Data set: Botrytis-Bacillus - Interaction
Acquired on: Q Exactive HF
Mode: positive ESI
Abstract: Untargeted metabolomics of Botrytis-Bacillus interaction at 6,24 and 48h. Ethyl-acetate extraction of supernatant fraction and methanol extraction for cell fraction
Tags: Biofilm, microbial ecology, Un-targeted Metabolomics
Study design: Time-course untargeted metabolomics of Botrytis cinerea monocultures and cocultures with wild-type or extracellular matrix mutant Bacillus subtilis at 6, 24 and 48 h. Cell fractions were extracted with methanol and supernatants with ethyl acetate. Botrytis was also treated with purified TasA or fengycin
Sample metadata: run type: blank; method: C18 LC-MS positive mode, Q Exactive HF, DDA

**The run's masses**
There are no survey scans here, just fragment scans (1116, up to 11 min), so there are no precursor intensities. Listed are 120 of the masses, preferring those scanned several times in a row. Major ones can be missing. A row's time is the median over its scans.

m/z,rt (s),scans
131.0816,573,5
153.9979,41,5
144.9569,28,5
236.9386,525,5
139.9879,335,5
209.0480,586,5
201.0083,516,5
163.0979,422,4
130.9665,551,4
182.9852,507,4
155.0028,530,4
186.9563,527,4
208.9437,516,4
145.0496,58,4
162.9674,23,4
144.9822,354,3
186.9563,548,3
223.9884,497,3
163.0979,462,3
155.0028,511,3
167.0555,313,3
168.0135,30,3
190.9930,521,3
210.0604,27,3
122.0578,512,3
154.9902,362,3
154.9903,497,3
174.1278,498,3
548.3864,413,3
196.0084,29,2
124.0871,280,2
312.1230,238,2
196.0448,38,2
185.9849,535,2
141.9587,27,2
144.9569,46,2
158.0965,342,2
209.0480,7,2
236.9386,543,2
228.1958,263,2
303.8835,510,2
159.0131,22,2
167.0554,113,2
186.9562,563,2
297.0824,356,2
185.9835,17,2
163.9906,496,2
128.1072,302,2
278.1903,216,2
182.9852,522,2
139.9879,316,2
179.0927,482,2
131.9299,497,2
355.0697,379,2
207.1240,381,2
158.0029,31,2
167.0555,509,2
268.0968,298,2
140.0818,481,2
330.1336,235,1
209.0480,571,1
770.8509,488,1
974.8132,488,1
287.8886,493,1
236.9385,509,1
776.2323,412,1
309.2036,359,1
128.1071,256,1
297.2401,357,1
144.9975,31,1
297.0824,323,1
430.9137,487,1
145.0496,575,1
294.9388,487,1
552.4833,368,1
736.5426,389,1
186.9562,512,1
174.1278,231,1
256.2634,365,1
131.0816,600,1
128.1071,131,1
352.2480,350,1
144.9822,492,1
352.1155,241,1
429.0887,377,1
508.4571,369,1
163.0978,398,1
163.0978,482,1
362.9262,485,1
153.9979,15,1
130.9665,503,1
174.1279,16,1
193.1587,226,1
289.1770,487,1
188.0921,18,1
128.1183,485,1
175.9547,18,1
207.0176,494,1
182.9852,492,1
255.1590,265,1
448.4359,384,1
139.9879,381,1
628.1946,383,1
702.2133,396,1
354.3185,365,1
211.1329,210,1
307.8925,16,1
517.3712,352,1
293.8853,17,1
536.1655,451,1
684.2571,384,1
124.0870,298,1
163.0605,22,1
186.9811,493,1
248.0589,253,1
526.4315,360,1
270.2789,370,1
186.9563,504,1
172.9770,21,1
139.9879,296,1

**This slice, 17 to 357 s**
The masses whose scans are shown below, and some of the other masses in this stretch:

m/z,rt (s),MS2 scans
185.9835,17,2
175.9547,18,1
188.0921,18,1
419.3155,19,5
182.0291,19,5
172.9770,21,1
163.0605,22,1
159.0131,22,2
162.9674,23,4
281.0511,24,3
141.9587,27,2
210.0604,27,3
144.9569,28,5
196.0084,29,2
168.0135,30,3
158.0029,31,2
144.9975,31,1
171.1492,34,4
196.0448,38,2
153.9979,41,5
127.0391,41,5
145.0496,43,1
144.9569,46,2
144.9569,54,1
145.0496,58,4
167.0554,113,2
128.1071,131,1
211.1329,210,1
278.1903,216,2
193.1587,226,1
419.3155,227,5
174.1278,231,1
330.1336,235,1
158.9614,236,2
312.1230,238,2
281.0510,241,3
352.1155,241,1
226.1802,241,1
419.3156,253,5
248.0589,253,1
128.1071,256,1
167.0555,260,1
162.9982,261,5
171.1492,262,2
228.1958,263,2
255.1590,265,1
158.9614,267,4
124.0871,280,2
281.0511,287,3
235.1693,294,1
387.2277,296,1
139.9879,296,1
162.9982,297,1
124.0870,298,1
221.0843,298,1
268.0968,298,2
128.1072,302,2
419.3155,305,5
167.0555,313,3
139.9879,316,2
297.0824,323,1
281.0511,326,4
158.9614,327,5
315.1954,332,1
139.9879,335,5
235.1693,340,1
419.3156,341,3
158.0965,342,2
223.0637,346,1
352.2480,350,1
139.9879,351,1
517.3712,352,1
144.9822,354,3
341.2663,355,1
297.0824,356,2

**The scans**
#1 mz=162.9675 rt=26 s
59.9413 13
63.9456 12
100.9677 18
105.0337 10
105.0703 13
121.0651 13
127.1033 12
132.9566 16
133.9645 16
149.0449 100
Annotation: Reads as siloxane background ion. Confidence 0.95.

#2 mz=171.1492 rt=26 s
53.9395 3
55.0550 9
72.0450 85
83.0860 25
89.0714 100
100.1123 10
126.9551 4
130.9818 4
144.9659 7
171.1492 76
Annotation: Ion C9H19N2O+, likely [M+H]+ of C9H18N2O; structure open. Confidence 0.89.
Annotated peaks: m/z 171.1492 C9H19N2O+ precursor; m/z 100.1123 C6H14N+; m/z 89.0714 C3H9N2O+; m/z 83.0860 C6H11+; m/z 72.0450 C3H6NO+; m/z 55.0550 C4H7+
Structure candidates for C9H18N2O [M+H]+, most likely first: 0.28 3-Cyclohexyl-1,1-dimethylurea, CN(C)C(=O)NC1CCCCC1; 0.72 other

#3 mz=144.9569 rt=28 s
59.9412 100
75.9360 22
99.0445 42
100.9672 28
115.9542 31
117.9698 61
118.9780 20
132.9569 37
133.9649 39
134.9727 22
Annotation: Reads as inorganic or metal-containing ion. Confidence 0.80.

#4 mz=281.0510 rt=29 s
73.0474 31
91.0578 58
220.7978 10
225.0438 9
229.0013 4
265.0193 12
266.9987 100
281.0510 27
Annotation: Reads as siloxane background ion. Confidence 0.95.

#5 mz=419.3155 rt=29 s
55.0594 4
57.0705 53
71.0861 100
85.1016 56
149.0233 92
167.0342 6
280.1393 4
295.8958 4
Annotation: Ion C26H43O4+, likely [M+H]+ of C26H42O4; structure open. Confidence 0.98. Likely class: Benzene and substituted derivatives.
Annotated peaks: m/z 167.0342 C8H7O4+; m/z 149.0233 C8H5O3+; m/z 85.1016 C6H13+; m/z 71.0861 C5H11+; m/z 57.0705 C4H9+

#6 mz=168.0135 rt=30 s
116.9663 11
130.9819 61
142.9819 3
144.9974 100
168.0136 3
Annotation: Reads as inorganic or metal-containing ion. A better scan would help confirm this. Confidence 0.78.

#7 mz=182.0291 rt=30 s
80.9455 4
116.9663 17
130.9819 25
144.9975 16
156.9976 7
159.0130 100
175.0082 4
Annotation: Reads as inorganic or metal-containing ion. A better scan would help confirm this. Confidence 0.78.

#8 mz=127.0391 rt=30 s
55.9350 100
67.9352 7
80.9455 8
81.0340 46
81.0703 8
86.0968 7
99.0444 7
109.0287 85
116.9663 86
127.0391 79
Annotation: Composition C6H7O3+; not identified further. A better scan would help confirm this.

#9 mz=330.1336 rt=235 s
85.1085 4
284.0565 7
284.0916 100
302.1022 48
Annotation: Ion C18H20NO5+, likely [M+H]+ of C18H19NO5; structure open. Confidence 0.90.
Annotated peaks: m/z 302.1022 C16H16NO5+; m/z 284.0916 C16H14NO4+

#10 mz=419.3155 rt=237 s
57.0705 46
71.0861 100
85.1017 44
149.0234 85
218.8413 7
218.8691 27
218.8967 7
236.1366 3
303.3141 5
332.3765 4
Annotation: Ion C26H43O4+, likely [M+H]+ of C26H42O4; structure open. Confidence 0.96. Likely class: Benzene and substituted derivatives.
Annotated peaks: m/z 149.0234 C8H5O3+; m/z 85.1017 C6H13+; m/z 71.0861 C5H11+; m/z 57.0705 C4H9+

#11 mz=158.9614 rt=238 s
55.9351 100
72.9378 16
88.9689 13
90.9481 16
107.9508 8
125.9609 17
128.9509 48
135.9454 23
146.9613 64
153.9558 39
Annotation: Reads as salt cluster ion. Confidence 0.80.

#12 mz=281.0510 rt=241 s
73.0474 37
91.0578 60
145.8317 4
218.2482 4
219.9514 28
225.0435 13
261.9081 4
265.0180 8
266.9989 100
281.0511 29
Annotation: Reads as siloxane background ion. Confidence 0.95.

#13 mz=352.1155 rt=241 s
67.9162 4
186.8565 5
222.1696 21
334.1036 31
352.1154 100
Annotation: Composition C18H19NNaO5+; not identified further. Another ion of the same compound would help confirm this.

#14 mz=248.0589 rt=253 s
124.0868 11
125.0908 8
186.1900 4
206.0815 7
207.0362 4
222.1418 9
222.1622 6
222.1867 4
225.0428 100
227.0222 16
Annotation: Reads as siloxane background ion. Confidence 0.95.

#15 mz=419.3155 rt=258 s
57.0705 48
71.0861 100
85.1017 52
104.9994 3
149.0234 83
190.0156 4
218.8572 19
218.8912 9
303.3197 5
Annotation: Ion C26H43O4+, likely [M+H]+ of C26H42O4; structure open. Confidence 0.97. Likely class: Benzene and substituted derivatives.
Annotated peaks: m/z 149.0234 C8H5O3+; m/z 85.1017 C6H13+; m/z 71.0861 C5H11+; m/z 57.0705 C4H9+

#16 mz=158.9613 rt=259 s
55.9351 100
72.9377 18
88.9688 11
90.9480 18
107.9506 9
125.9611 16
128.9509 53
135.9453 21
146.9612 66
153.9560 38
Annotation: Reads as salt cluster ion. Confidence 0.80.

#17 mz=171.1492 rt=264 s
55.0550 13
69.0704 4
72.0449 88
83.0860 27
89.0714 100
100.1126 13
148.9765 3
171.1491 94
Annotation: Ion C9H19N2O+, likely [M+H]+ of C9H18N2O; structure open. Confidence 0.90.
Annotated peaks: m/z 171.1491 C9H19N2O+ precursor; m/z 100.1126 C6H14N+; m/z 89.0714 C3H9N2O+; m/z 83.0860 C6H11+; m/z 72.0449 C3H6NO+; m/z 55.0550 C4H7+
Structure candidates for C9H18N2O [M+H]+, most likely first: 0.28 3-Cyclohexyl-1,1-dimethylurea, CN(C)C(=O)NC1CCCCC1; 0.72 other

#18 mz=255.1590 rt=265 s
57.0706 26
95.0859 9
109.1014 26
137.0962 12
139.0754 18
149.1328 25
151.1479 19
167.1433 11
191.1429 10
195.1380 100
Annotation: Ion C14H23O4+, likely [M+H]+ of C14H22O4; structure open. Confidence 0.89.
Annotated peaks: m/z 195.1380 C12H19O2+; m/z 191.1429 C13H19O+; m/z 167.1433 C11H19O+; m/z 151.1479 C11H19+; m/z 149.1328 C11H17+; m/z 139.0754 C8H11O2+; m/z 137.0962 C9H13O+; m/z 109.1014 C8H13+; m/z 95.0859 C7H11+; m/z 57.0706 C4H9+

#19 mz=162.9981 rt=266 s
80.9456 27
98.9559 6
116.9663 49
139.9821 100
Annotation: Reads as inorganic or metal-containing ion. Confidence 0.80.

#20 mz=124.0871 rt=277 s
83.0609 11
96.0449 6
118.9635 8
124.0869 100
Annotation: Best ion formula, uncertain: C6H10N3+.

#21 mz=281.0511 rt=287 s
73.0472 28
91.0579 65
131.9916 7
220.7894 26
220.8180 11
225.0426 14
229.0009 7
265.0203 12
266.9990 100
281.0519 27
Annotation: Reads as siloxane background ion. Confidence 0.95.

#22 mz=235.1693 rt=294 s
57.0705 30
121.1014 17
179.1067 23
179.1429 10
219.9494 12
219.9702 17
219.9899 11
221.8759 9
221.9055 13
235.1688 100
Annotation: Ion C15H23O2+, likely [M+H]+ of C15H22O2; structure open. Confidence 0.79.
Annotated peaks: m/z 235.1688 C15H23O2+ precursor; m/z 179.1429 C12H19O+; m/z 179.1067 C11H15O2+; m/z 121.1014 C9H13+; m/z 57.0705 C4H9+
Structure candidates for C15H22O2 [M+H]+, most likely first: 0.29 3,5-Di-tert-butylsalicylaldehyde, CC(C)(C)c1cc(C=O)c(O)c(C(C)(C)C)c1; 0.19 3,5-Ditert-butyl-4-hydroxybenzaldehyde, CC(C)(C)c1cc(C=O)cc(C(C)(C)C)c1O; 0.52 other

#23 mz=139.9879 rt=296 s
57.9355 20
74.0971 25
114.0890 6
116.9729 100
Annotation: Reads as inorganic or metal-containing ion. Confidence 0.80.

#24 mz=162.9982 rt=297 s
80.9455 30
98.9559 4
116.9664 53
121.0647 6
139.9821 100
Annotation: Reads as inorganic or metal-containing ion. Confidence 0.80.

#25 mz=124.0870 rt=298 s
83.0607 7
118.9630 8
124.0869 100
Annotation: Composition C6H10N3+; not identified further. A better scan would help confirm this.

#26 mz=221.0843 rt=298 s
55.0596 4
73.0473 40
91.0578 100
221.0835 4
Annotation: Reads as metal adduct ion. A better scan would help confirm this. Confidence 0.95.

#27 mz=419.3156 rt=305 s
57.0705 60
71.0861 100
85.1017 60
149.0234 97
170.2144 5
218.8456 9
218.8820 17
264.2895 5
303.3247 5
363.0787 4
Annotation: Ion C26H43O4+, likely [M+H]+ of C26H42O4; structure open. Confidence 0.96. Likely class: Benzene and substituted derivatives.
Annotated peaks: m/z 149.0234 C8H5O3+; m/z 85.1017 C6H13+; m/z 71.0861 C5H11+; m/z 57.0705 C4H9+

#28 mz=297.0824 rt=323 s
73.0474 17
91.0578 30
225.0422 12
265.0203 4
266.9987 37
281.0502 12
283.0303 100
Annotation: Reads as iron adduct ion (FeC10H25O4S+). Confidence 0.68.

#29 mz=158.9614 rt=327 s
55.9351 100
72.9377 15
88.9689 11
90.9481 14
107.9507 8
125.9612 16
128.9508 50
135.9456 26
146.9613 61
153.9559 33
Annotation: Reads as salt cluster ion. Confidence 0.80.

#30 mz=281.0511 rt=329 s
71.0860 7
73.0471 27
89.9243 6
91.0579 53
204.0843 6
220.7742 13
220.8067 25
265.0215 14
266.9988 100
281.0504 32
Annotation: Reads as siloxane background ion. Confidence 0.95.

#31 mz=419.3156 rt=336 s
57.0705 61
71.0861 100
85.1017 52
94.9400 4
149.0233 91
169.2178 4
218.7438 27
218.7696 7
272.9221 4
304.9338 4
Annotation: Ion C26H43O4+, likely [M+H]+ of C26H42O4; structure open. Confidence 0.96. Likely class: Benzene and substituted derivatives.
Annotated peaks: m/z 149.0233 C8H5O3+; m/z 85.1017 C6H13+; m/z 71.0861 C5H11+; m/z 57.0705 C4H9+

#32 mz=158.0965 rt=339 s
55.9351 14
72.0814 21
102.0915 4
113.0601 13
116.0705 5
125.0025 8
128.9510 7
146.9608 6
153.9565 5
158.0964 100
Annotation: Best ion formula, uncertain: C11H12N+. Possibly formed in the source.

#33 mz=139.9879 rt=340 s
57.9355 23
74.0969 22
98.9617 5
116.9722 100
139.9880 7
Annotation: Reads as inorganic or metal-containing ion. A better scan would help confirm this. Confidence 0.78.

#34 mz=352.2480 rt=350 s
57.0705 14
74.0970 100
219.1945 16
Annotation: Best ion formula, uncertain: C20H34NO4+. Confidence 0.50.
Annotated peaks: m/z 74.0970 C4H12N+; m/z 57.0705 C4H9+

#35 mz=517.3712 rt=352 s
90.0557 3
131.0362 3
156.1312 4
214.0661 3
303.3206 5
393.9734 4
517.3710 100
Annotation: Composition C26H54NaO8+; not identified further. Another ion of the same compound would help confirm this.

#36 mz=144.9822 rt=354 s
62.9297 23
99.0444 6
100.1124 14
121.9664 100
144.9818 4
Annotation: Reads as inorganic or metal-containing ion. Confidence 0.80.

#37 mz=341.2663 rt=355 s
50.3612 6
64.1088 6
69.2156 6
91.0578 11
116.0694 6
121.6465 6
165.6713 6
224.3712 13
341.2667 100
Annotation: Composition C18H38NaO4+; not identified further. Another ion of the same compound would help confirm this.

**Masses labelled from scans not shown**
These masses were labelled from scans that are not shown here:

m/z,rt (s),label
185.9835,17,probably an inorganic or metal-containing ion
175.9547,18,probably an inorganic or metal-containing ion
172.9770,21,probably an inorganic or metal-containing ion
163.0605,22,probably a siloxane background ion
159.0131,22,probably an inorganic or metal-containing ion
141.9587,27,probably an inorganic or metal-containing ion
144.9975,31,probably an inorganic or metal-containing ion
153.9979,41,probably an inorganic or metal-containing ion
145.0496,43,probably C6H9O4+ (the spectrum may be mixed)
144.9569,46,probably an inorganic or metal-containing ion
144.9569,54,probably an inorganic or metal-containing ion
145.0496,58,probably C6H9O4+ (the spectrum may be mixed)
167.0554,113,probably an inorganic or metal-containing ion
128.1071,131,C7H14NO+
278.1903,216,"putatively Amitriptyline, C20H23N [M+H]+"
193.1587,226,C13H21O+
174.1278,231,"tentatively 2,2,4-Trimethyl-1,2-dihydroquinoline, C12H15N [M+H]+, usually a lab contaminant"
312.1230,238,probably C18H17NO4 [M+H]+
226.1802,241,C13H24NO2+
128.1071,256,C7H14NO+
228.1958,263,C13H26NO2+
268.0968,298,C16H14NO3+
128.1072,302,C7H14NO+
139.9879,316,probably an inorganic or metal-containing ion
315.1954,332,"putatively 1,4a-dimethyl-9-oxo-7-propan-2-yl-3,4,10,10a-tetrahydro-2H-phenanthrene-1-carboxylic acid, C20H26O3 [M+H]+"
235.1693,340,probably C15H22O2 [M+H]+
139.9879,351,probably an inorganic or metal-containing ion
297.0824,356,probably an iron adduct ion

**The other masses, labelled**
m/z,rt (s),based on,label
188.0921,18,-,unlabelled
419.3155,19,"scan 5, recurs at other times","probably C26H42O4 [M+H]+ (perhaps background, or a peak's tail)"
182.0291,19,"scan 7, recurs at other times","probably an inorganic or metal-containing ion (perhaps background, or a peak's tail)"
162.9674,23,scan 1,probably a siloxane background ion
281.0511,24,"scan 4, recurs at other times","probably a siloxane background ion (perhaps background, or a peak's tail)"
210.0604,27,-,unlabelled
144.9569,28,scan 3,probably an inorganic or metal-containing ion
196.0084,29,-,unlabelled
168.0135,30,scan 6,probably an inorganic or metal-containing ion
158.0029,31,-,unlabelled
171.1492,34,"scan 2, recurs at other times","probably C9H18N2O [M+H]+ (perhaps background, or a peak's tail)"
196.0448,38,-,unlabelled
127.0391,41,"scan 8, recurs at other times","probably C6H7O3+ (perhaps background, or a peak's tail)"
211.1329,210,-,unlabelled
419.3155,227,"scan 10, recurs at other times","probably C26H42O4 [M+H]+ (perhaps background, or a peak's tail)"
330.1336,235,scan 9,probably C18H19NO5 [M+H]+
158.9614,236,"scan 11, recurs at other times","probably a salt cluster ion (perhaps background, or a peak's tail)"
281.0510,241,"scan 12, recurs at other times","probably a siloxane background ion (perhaps background, or a peak's tail)"
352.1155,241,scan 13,probably C18H19NNaO5+
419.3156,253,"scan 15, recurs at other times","probably C26H42O4 [M+H]+ (perhaps background, or a peak's tail)"
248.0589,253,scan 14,probably a siloxane background ion
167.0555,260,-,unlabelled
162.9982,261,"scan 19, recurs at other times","probably an inorganic or metal-containing ion (perhaps background, or a peak's tail)"
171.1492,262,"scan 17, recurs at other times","probably C9H18N2O [M+H]+ (perhaps background, or a peak's tail)"
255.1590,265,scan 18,probably C14H22O4 [M+H]+
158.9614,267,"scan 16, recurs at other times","probably a salt cluster ion (perhaps background, or a peak's tail)"
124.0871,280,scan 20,tentatively C6H10N3+
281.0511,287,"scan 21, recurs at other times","probably a siloxane background ion (perhaps background, or a peak's tail)"
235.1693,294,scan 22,probably C15H22O2 [M+H]+
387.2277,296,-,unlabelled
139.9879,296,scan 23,probably an inorganic or metal-containing ion
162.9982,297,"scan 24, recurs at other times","probably an inorganic or metal-containing ion (perhaps background, or a peak's tail)"
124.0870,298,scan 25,probably C6H10N3+
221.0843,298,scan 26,probably a metal adduct ion
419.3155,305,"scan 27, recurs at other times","probably C26H42O4 [M+H]+ (perhaps background, or a peak's tail)"
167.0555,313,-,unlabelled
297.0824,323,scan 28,probably an iron adduct ion
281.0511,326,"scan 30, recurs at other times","probably a siloxane background ion (perhaps background, or a peak's tail)"
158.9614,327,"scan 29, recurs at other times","probably a salt cluster ion (perhaps background, or a peak's tail)"
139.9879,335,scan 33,probably an inorganic or metal-containing ion
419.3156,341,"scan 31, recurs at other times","probably C26H42O4 [M+H]+ (perhaps background, or a peak's tail)"
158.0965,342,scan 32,tentatively C11H12N+
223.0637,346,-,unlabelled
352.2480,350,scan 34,tentatively C20H34NO4+
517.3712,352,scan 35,probably C26H54NaO8+
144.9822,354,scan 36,probably an inorganic or metal-containing ion
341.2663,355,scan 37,probably C18H38NaO4+